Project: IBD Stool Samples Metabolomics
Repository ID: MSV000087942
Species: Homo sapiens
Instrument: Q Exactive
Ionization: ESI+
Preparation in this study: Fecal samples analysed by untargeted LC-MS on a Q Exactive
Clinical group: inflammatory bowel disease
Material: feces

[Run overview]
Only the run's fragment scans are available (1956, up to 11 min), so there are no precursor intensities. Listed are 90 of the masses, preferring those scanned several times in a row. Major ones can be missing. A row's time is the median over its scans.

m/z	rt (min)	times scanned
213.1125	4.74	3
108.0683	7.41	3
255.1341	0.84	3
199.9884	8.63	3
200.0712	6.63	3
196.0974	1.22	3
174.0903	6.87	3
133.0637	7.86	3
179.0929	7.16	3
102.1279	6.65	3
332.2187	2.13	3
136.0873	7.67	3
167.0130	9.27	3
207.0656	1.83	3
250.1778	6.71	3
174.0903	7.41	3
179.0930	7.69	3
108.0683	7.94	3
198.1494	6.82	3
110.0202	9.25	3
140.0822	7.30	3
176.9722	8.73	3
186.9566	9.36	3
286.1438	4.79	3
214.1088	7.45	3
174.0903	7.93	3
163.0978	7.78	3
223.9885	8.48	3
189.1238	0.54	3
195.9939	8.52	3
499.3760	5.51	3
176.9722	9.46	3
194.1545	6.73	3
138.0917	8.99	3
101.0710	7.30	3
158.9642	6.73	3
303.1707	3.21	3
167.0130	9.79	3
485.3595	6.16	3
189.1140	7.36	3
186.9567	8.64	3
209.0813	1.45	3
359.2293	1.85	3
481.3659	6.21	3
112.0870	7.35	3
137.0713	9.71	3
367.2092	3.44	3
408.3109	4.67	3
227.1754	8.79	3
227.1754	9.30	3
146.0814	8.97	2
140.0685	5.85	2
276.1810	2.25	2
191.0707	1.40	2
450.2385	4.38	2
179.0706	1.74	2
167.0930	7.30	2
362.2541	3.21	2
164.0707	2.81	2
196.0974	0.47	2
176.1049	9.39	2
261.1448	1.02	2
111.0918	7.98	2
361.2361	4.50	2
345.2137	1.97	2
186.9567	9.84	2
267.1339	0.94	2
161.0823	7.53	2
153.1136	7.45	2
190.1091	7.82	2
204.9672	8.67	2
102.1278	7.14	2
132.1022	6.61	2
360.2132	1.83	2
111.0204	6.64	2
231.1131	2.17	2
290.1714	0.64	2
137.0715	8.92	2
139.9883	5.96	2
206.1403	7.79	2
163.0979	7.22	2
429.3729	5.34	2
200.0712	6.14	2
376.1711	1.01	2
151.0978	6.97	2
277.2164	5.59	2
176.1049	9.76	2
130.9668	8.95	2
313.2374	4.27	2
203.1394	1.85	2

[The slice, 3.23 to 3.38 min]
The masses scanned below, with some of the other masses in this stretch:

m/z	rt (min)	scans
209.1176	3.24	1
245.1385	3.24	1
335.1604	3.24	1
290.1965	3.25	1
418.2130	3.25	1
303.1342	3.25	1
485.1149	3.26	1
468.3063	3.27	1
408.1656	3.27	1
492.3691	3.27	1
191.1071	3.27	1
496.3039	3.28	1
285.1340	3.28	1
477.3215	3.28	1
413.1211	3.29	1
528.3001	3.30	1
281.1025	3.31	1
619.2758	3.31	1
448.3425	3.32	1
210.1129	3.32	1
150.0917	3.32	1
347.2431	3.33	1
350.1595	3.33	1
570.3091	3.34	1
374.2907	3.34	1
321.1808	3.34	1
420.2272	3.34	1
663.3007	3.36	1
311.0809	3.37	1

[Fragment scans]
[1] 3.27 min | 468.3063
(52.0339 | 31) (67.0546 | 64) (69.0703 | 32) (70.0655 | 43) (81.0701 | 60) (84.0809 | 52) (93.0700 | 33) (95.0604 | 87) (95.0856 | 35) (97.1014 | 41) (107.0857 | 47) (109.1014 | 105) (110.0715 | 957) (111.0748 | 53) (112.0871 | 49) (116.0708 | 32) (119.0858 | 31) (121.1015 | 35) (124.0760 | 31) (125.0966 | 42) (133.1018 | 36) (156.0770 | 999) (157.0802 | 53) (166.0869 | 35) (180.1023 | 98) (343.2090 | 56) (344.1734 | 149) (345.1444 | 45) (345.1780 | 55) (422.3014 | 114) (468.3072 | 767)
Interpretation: Ion C24H42N3O6+, likely [M+H]+ of C24H41N3O6; structure open.
Peak formulas, by exact mass:
- 67.0546 = C5H7+
- 70.0655 = C4H8N+
- 81.0701 = C6H9+
- 84.0809 = C5H10N+
- 95.0604 = C5H7N2+
- 97.1014 = C7H13+
- 107.0857 = C8H11+
- 109.1014 = C8H13+
- 110.0715 = C5H8N3+
- 112.0871 = C5H10N3+
- 125.0966 = C8H13O+
- 156.0770 = C6H10N3O2+
- 180.1023 = C10H14NO2+
- 422.3014 = C23H40N3O4+ loss of CH2O2
- 468.3072 = C24H42N3O6+ precursor

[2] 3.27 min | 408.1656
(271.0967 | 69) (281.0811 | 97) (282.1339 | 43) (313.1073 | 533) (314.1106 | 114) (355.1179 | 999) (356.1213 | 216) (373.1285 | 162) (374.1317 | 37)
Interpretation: [M+NH4]+ of C20H22O8; best candidate, uncertain: COc1cc(CCC(=O)O)cc(-c2cc(CCC(=O)O)cc(OC)c2O)c1O. Class: Phenylpropanoic acids.
Peak formulas, by exact mass:
- 271.0967 = C16H15O4+
- 281.0811 = C17H13O4+
- 282.1339 = C14H20NO5+
- 313.1073 = C18H17O5+
- 355.1179 = C20H19O6+ loss of 2 H2O + NH3
- 373.1285 = C20H21O7+ loss of H2O + NH3
Candidates for C20H22O8 [M+NH4]+, with the chance of each:
- 64% COc1cc(CCC(=O)O)cc(-c2cc(CCC(=O)O)cc(OC)c2O)c1O
- 36% other

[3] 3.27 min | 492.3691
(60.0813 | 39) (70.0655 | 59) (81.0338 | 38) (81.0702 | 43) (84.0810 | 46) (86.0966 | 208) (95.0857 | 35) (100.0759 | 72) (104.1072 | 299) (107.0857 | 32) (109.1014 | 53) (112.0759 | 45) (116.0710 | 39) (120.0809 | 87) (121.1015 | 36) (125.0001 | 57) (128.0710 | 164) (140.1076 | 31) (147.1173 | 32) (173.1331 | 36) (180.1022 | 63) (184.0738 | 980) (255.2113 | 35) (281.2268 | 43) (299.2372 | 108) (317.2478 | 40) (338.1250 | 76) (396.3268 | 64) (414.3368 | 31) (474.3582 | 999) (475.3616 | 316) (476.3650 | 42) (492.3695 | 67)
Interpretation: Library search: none. No confident formula. Precursor loses H2O to 474.3582. Small ions: 128.0710 C6H10NO2+, 120.0809 C8H10N+, 109.1014 C8H13+, 104.1072 C5H14NO+, 100.0759 C5H10NO+, 86.0966 C5H12N+, 70.0655 C4H8N+. Often a marker: 104.1072 (choline); isomers are possible.

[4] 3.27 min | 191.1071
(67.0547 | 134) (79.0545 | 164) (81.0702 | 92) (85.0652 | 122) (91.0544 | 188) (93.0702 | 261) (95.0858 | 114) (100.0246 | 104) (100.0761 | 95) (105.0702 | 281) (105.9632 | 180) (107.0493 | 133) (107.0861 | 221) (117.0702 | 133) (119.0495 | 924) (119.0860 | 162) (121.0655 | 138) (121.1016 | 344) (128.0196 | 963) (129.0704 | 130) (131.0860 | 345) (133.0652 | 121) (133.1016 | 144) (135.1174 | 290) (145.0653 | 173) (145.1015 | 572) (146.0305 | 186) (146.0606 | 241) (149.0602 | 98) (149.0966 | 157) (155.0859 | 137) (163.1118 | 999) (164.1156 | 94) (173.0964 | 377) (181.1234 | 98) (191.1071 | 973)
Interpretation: Ion formula C12H15O2+; adduct and structure open.
Peak formulas, by exact mass:
- 67.0547 = C5H7+
- 79.0545 = C6H7+
- 81.0702 = C6H9+
- 85.0652 = C5H9O+
- 91.0544 = C7H7+
- 93.0702 = C7H9+ loss of C5H6O2
- 95.0858 = C7H11+ loss of C5H4O2
- 105.0702 = C8H9+ loss of C4H6O2
- 107.0493 = C7H7O+ loss of C5H8O
- 107.0861 = C8H11+ loss of C4H4O2
- 117.0702 = C9H9+ loss of C3H6O2
- 119.0495 = C8H7O+ loss of C4H8O
- 119.0860 = C9H11+ loss of C3H4O2
- 121.0655 = C8H9O+ loss of C4H6O
- 121.1016 = C9H13+ loss of C3H2O2
- 129.0704 = C10H9+ loss of C2H6O2
- 131.0860 = C10H11+ loss of C2H4O2
- 133.0652 = C9H9O+ loss of C3H6O
- 133.1016 = C10H13+ loss of C2H2O2
- 135.1174 = C10H15+ loss of C2O2
- 145.0653 = C10H9O+ loss of C2H6O
- 145.1015 = C11H13+ loss of CH2O2
- 149.0602 = C9H9O2+ loss of C3H6
- 149.0966 = C10H13O+ loss of C2H2O
- 155.0859 = C12H11+ loss of 2 H2O
- 163.1118 = C11H15O+ loss of CO
- 173.0964 = C12H13O+ loss of H2O
- 191.1071 = C12H15O2+ precursor

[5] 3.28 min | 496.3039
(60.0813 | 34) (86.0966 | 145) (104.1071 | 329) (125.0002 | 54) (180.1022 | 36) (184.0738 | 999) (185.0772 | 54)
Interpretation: [M+H]+ of PC 15:0, C23H46NO8P.
Peak formulas, by exact mass:
- 86.0966 = C5H12N+
- 104.1071 = C5H14NO+
- 125.0002 = C2H6O4P+
- 184.0738 = C5H15NO4P+

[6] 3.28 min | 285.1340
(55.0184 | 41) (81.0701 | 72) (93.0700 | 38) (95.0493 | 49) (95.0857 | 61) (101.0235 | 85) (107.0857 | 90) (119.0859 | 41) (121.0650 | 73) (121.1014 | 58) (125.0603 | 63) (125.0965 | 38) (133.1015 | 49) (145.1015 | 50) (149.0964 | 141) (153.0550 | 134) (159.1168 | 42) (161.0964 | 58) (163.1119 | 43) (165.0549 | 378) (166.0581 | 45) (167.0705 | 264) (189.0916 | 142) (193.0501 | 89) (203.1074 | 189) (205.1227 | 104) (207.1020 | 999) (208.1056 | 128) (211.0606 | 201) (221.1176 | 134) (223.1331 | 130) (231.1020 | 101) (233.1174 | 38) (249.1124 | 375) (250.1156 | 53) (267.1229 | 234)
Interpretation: Ion C14H21O6+, likely [M+H]+ of C14H20O6; structure open.
Peak formulas, by exact mass:
- 55.0184 = C3H3O+
- 81.0701 = C6H9+
- 95.0493 = C6H7O+
- 95.0857 = C7H11+
- 101.0235 = C4H5O3+
- 107.0857 = C8H11+
- 119.0859 = C9H11+
- 121.0650 = C8H9O+
- 121.1014 = C9H13+
- 125.0603 = C7H9O2+
- 133.1015 = C10H13+
- 145.1015 = C11H13+
- 149.0964 = C10H13O+
- 153.0550 = C8H9O3+
- 159.1168 = C12H15+
- 161.0964 = C11H13O+
- 163.1119 = C11H15O+
- 165.0549 = C9H9O3+
- 167.0705 = C9H11O3+
- 189.0916 = C12H13O2+
- 203.1074 = C13H15O2+
- 205.1227 = C13H17O2+ loss of CH4O4
- 207.1020 = C12H15O3+ loss of C2H6O3
- 211.0606 = C10H11O5+ loss of C4H10O
- 221.1176 = C13H17O3+ loss of CH2O2 + H2O
- 223.1331 = C13H19O3+ loss of CH2O3
- 231.1020 = C14H15O3+ loss of 3 H2O
- 249.1124 = C14H17O4+ loss of 2 H2O
- 267.1229 = C14H19O5+ loss of H2O
Candidates for C14H20O6 [M+H]+, with the chance of each:
- 21% Cc1c(CCCC(C)O)oc(CCC(=O)O)c1C(=O)O
- 79% other

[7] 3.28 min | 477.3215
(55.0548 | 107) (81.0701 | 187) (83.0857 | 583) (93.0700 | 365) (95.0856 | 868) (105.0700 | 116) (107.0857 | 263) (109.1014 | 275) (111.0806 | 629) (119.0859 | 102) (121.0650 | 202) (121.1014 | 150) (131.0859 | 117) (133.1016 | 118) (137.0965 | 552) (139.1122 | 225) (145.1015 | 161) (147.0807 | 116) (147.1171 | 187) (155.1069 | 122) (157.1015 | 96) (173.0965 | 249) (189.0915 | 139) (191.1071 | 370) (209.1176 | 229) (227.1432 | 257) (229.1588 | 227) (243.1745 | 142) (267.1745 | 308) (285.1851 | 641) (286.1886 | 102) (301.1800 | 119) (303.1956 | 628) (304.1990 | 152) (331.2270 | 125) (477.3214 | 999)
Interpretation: Ion formula C28H45O6+; adduct and structure open. Class: Steroids and steroid derivatives.
Peak formulas, by exact mass:
- 55.0548 = C4H7+
- 81.0701 = C6H9+
- 83.0857 = C6H11+
- 93.0700 = C7H9+
- 95.0856 = C7H11+
- 105.0700 = C8H9+
- 107.0857 = C8H11+
- 109.1014 = C8H13+
- 111.0806 = C7H11O+
- 119.0859 = C9H11+
- 121.0650 = C8H9O+
- 121.1014 = C9H13+
- 131.0859 = C10H11+
- 133.1016 = C10H13+
- 137.0965 = C9H13O+
- 139.1122 = C9H15O+
- 145.1015 = C11H13+
- 147.0807 = C10H11O+
- 147.1171 = C11H15+
- 155.1069 = C9H15O2+
- 157.1015 = C12H13+
- 173.0965 = C12H13O+
- 189.0915 = C12H13O2+
- 191.1071 = C12H15O2+
- 209.1176 = C12H17O3+
- 227.1432 = C16H19O+
- 229.1588 = C16H21O+
- 243.1745 = C17H23O+
- 285.1851 = C19H25O2+
- 301.1800 = C19H25O3+
- 303.1956 = C19H27O3+
- 331.2270 = C21H31O3+
- 477.3214 = C28H45O6+ precursor

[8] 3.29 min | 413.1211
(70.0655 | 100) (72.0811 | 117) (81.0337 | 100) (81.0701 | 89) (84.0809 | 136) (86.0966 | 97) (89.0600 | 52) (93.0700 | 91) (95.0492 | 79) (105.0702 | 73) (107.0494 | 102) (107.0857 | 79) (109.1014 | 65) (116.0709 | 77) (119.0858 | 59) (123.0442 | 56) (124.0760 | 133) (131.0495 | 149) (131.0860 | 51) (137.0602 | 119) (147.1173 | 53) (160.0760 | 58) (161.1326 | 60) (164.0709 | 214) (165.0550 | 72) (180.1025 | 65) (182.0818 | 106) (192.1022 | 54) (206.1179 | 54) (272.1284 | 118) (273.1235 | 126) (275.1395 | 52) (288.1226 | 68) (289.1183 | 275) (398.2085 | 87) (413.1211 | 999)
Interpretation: Elutes with scan 2, and together they fit one molecule, C20H22O8, as [M+NH4]+ there and [M+Na]+ here. From this scan alone: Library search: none. No confident formula. Small ions: 161.1326 C12H17+, 147.1173 C11H15+, 137.0602 C8H9O2+, 131.0860 C10H11+, 124.0760 C7H10NO+, 123.0442 C7H7O2+, 119.0858 C9H11+, 116.0709 C5H10NO2+, 109.1014 C8H13+, 107.0857 C8H11+, 107.0494 C7H7O+, 105.0702 C8H9+, 95.0492 C6H7O+, 93.0700 C7H9+, 89.0600 C4H9O2+, 86.0966 C5H12N+, 84.0809 C5H10N+, 81.0701 C6H9+, 81.0337 C5H5O+, 72.0811 C4H10N+, 70.0655 C4H8N+. Often a marker: 89.0600 (polyethylene glycol unit), 86.0966 (leucine or isoleucine immonium), 84.0809 (lysine or pipecolate immonium); isomers are possible.

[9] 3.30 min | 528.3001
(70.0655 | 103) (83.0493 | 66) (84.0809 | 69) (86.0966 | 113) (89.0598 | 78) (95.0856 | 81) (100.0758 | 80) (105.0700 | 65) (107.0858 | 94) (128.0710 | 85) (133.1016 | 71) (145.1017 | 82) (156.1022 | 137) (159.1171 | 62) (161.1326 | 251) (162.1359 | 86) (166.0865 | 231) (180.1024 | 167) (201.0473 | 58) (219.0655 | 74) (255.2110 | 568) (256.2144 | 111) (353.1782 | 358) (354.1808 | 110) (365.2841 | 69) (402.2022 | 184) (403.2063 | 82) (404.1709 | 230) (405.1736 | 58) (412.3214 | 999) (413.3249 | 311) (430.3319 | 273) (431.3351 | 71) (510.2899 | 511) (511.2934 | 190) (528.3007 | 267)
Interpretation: Ion C27H46NO7S+, likely [M+H]+ of C27H45NO7S; structure open. Class: Steroids and steroid derivatives. This scan alone may not settle the call.
Peak formulas, by exact mass:
- 70.0655 = C4H8N+
- 83.0493 = C5H7O+
- 84.0809 = C5H10N+
- 86.0966 = C5H12N+
- 95.0856 = C7H11+
- 100.0758 = C5H10NO+
- 105.0700 = C8H9+
- 107.0858 = C8H11+
- 128.0710 = C6H10NO2+
- 133.1016 = C10H13+
- 145.1017 = C11H13+
- 156.1022 = C8H14NO2+
- 159.1171 = C12H15+
- 161.1326 = C12H17+
- 166.0865 = C9H12NO2+
- 180.1024 = C10H14NO2+
- 219.0655 = C12H11O4+
- 255.2110 = C19H27+
- 353.1782 = C19H29O4S+
- 365.2841 = C26H37O+
- 430.3319 = C27H44NO3+ loss of H2O4S
- 510.2899 = C27H44NO6S+ loss of H2O
- 528.3007 = C27H46NO7S+ precursor

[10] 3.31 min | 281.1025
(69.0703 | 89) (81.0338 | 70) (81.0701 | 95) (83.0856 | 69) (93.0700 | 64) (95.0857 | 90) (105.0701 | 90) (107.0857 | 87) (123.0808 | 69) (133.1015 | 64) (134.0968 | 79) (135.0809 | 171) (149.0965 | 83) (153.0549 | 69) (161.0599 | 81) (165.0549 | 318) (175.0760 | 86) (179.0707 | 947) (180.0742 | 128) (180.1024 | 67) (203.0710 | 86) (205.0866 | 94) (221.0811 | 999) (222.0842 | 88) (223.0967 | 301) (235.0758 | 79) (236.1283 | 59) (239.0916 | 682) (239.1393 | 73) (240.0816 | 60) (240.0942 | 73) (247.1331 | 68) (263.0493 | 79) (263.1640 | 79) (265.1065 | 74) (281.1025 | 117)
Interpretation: Ion C14H17O6+, likely [M+H]+ of C14H16O6; structure open.
Peak formulas, by exact mass:
- 69.0703 = C5H9+
- 81.0338 = C5H5O+
- 81.0701 = C6H9+
- 83.0856 = C6H11+
- 93.0700 = C7H9+
- 95.0857 = C7H11+
- 105.0701 = C8H9+
- 107.0857 = C8H11+
- 123.0808 = C8H11O+
- 133.1015 = C10H13+
- 135.0809 = C9H11O+
- 149.0965 = C10H13O+
- 153.0549 = C8H9O3+
- 161.0599 = C10H9O2+
- 165.0549 = C9H9O3+
- 175.0760 = C11H11O2+
- 179.0707 = C10H11O3+
- 203.0710 = C12H11O3+ loss of C2H6O3
- 205.0866 = C12H13O3+ loss of C2H4O3
- 221.0811 = C12H13O4+ loss of C2H4O2
- 223.0967 = C12H15O4+ loss of C2H2O2
- 239.0916 = C12H15O5+ loss of C2H2O
- 281.1025 = C14H17O6+ precursor

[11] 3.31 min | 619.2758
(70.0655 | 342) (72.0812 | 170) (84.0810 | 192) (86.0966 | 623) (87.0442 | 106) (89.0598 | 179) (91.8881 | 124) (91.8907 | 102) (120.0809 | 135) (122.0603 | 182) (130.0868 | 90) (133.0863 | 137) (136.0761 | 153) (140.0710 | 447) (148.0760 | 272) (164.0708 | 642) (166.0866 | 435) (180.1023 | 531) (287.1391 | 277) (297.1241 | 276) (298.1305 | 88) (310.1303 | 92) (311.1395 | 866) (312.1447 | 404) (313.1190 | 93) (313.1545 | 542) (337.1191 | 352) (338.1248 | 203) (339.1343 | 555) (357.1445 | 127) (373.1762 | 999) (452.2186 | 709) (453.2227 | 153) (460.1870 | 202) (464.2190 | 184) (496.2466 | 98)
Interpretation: Ion C33H39N4O8+, likely [M+H]+ of C33H38N4O8; structure open. Class: Tetrapyrroles and derivatives.
Peak formulas, by exact mass:
- 70.0655 = C4H8N+
- 72.0812 = C4H10N+
- 84.0810 = C5H10N+
- 86.0966 = C5H12N+
- 87.0442 = C4H7O2+
- 120.0809 = C8H10N+
- 122.0603 = C7H8NO+
- 130.0868 = C6H12NO2+
- 136.0761 = C8H10NO+
- 140.0710 = C7H10NO2+
- 148.0760 = C9H10NO+
- 164.0708 = C9H10NO2+
- 166.0866 = C9H12NO2+
- 180.1023 = C10H14NO2+
- 287.1391 = C16H19N2O3+
- 297.1241 = C17H17N2O3+
- 311.1395 = C18H19N2O3+
- 313.1190 = C17H17N2O4+
- 313.1545 = C18H21N2O3+
- 337.1191 = C19H17N2O4+
- 338.1248 = C16H20NO7+
- 339.1343 = C19H19N2O4+
- 357.1445 = C19H21N2O5+
- 373.1762 = C20H25N2O5+
- 452.2186 = C25H30N3O5+
- 460.1870 = C26H26N3O5+
- 464.2190 = C26H30N3O5+
Candidates for C33H38N4O8 [M+H]+, with the chance of each:
- 12% C=CC1=C(C)C(Cc2[nH]c(C3c4[nH]c(CC5NC(=O)C(C)=C5CCO)c(C)c4C(=O)C3C(=O)O)c(CCC(=O)O)c2C)NC1=O (in silico)
- 88% other

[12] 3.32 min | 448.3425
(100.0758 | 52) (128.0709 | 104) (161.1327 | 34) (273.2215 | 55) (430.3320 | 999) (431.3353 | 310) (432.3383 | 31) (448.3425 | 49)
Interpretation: Ion formula C27H46NO4+; adduct and structure open. Class: Steroids and steroid derivatives.
Peak formulas, by exact mass:
- 100.0758 = C5H10NO+
- 128.0709 = C6H10NO2+
- 273.2215 = C19H29O+
- 430.3320 = C27H44NO3+ loss of H2O
- 448.3425 = C27H46NO4+ precursor

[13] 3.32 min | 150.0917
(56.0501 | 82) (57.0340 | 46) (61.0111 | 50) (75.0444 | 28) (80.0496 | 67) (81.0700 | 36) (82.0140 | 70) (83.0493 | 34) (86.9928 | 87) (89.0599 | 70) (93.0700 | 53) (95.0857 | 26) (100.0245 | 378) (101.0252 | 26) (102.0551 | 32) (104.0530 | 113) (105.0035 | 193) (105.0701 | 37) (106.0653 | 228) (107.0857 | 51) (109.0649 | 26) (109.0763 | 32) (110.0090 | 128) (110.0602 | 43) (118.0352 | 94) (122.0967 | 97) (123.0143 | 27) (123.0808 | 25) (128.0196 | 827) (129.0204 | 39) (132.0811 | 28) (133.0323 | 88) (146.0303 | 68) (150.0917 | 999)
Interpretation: Ion formula C9H12NO+; adduct and structure open. Possibly formed in the source. Much of the strong signal is not assigned to this ion.

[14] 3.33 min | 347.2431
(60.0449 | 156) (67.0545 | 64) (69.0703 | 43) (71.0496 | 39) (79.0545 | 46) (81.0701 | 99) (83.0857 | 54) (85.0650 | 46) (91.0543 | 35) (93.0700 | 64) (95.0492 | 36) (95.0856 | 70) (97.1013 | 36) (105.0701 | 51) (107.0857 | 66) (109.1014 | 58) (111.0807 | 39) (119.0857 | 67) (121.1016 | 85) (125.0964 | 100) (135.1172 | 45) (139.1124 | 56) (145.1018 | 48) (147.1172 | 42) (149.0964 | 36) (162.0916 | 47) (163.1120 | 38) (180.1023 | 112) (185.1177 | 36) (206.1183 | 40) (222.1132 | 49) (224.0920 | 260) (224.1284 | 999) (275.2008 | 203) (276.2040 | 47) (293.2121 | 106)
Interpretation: Ion C18H35O6+, likely [M+H]+ of C18H34O6; structure open. Much of the strong signal is not assigned to this ion.

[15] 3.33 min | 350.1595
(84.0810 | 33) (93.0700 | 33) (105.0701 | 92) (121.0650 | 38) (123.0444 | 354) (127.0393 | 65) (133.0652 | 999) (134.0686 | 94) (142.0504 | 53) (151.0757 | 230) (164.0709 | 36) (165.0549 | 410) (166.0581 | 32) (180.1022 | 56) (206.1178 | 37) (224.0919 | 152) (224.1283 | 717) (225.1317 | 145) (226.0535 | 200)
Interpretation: Ion formula C18H24NO6+; adduct and structure open.
Peak formulas, by exact mass:
- 105.0701 = C8H9+
- 123.0444 = C7H7O2+
- 127.0393 = C6H7O3+
- 133.0652 = C9H9O+
- 151.0757 = C9H11O2+
- 165.0549 = C9H9O3+
- 180.1022 = C10H14NO2+
- 224.0919 = C11H14NO4+
- 224.1283 = C12H18NO3+

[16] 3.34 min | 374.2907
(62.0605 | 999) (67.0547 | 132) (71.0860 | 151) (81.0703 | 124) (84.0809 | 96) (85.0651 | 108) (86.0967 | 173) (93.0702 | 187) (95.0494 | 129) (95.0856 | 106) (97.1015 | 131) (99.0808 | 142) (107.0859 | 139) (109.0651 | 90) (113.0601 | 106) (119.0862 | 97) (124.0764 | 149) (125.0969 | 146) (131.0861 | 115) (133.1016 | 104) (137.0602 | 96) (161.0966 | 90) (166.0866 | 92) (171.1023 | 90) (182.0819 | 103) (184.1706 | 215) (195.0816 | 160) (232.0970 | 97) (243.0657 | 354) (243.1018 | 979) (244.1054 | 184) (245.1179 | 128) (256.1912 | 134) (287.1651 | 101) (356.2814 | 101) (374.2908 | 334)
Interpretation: Tentative composition C20H40NO5+.
Peak formulas, by exact mass:
- 62.0605 = C2H8NO+
- 67.0547 = C5H7+
- 71.0860 = C5H11+
- 81.0703 = C6H9+
- 84.0809 = C5H10N+
- 85.0651 = C5H9O+
- 86.0967 = C5H12N+
- 93.0702 = C7H9+
- 95.0494 = C6H7O+
- 95.0856 = C7H11+
- 97.1015 = C7H13+
- 99.0808 = C6H11O+
- 107.0859 = C8H11+
- 109.0651 = C7H9O+
- 113.0601 = C6H9O2+
- 119.0862 = C9H11+
- 124.0764 = C7H10NO+
- 125.0969 = C8H13O+
- 131.0861 = C10H11+
- 133.1016 = C10H13+
- 137.0602 = C8H9O2+
- 161.0966 = C11H13O+
- 166.0866 = C9H12NO2+
- 171.1023 = C9H15O3+
- 182.0819 = C9H12NO3+
- 184.1706 = C11H22NO+
- 256.1912 = C14H26NO3+
- 374.2908 = C20H40NO5+ precursor
Candidates for C20H36O5 [M+NH4]+, with the chance of each:
- 11% PGF1alpha (LMFA03010137), CCCCCC(O)C=CC1C(O)CC(O)C1CCCCCCC(=O)O
- 4% 13,14-dihydro Prostaglandin E1, CCCCCC(O)CCC1C(O)CC(=O)C1CCCCCCC(=O)O
- 85% other

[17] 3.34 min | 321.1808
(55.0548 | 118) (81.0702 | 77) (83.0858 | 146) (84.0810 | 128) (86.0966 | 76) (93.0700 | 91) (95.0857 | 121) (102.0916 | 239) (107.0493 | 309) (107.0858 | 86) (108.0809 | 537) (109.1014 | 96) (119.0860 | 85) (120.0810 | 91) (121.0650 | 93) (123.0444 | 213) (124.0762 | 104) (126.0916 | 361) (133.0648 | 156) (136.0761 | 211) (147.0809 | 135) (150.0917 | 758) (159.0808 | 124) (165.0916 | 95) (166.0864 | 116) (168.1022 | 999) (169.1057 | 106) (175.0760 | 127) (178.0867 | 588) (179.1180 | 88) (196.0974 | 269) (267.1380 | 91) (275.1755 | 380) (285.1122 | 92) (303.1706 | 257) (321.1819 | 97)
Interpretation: Tentative composition C17H25N2O4+.
Peak formulas, by exact mass:
- 55.0548 = C4H7+
- 81.0702 = C6H9+
- 83.0858 = C6H11+
- 84.0810 = C5H10N+
- 86.0966 = C5H12N+
- 93.0700 = C7H9+
- 95.0857 = C7H11+
- 102.0916 = C5H12NO+
- 107.0493 = C7H7O+
- 107.0858 = C8H11+
- 108.0809 = C7H10N+
- 109.1014 = C8H13+
- 119.0860 = C9H11+
- 120.0810 = C8H10N+
- 121.0650 = C8H9O+
- 123.0444 = C7H7O2+
- 124.0762 = C7H10NO+
- 126.0916 = C7H12NO+
- 133.0648 = C9H9O+
- 136.0761 = C8H10NO+
- 147.0809 = C10H11O+
- 150.0917 = C9H12NO+
- 159.0808 = C11H11O+
- 165.0916 = C10H13O2+
- 166.0864 = C9H12NO2+
- 168.1022 = C9H14NO2+
- 175.0760 = C11H11O2+
- 178.0867 = C10H12NO2+
- 179.1180 = C10H15N2O+
- 196.0974 = C10H14NO3+
- 275.1755 = C16H23N2O2+ loss of CH2O2
- 303.1706 = C17H23N2O3+ loss of H2O
- 321.1819 = C17H25N2O4+ precursor

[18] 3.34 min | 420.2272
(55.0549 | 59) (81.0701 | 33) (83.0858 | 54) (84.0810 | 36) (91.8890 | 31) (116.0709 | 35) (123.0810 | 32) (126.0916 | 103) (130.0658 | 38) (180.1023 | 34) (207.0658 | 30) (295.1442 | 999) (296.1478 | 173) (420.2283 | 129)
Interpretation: Tentative composition C25H30N3O3+.
Peak formulas, by exact mass:
- 55.0549 = C4H7+
- 83.0858 = C6H11+
- 126.0916 = C7H12NO+
- 295.1442 = C18H19N2O2+
- 420.2283 = C25H30N3O3+ precursor

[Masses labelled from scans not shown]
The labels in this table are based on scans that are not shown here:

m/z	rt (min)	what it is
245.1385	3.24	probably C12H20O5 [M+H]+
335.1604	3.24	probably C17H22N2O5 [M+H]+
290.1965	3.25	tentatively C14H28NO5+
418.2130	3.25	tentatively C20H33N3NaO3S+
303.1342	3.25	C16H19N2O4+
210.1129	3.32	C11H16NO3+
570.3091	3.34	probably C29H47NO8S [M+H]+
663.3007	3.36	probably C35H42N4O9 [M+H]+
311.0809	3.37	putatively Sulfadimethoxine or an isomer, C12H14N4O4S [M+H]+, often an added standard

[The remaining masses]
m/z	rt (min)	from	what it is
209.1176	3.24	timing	probably [M+H-2H2O]+ of the molecule that gives 245.1385 (C12H20O5)
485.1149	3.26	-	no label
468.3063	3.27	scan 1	probably C24H41N3O6 [M+H]+
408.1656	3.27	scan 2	tentatively COc1cc(CCC(=O)O)cc(-c2cc(CCC(=O)O)cc(OC)c2O)c1O, C20H22O8 [M+NH4]+
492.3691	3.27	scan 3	no label
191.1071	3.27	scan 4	C12H15O2+
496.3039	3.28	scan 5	PC 15:0, C23H46NO8P [M+H]+
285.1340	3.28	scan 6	probably C14H20O6 [M+H]+
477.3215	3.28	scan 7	C28H45O6+
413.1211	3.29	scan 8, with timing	probably [M+Na]+ of the molecule that gives 408.1656 (C20H22O8)
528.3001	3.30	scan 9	probably C27H45NO7S [M+H]+
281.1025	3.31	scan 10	probably C14H16O6 [M+H]+
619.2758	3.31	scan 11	probably C33H38N4O8 [M+H]+
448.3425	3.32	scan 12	C27H46NO4+
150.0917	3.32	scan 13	probably C9H12NO+ (the spectrum may be mixed)
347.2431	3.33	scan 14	probably C18H34O6 [M+H]+ (the spectrum may be mixed)
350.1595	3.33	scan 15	C18H24NO6+
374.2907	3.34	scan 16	tentatively C20H40NO5+
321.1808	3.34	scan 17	tentatively C17H25N2O4+
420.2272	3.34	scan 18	tentatively C25H30N3O3+

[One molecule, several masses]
- At 3.24 min, 2 masses probably come from one molecule, C12H20O5: 245.1385 [M+H]+ and 209.1176 [M+H-2H2O]+.
- At 3.27 min, 2 masses probably come from one molecule, tentatively COc1cc(CCC(=O)O)cc(-c2cc(CCC(=O)O)cc(OC)c2O)c1O (C20H22O8): 408.1656 [M+NH4]+ and 413.1211 [M+Na]+.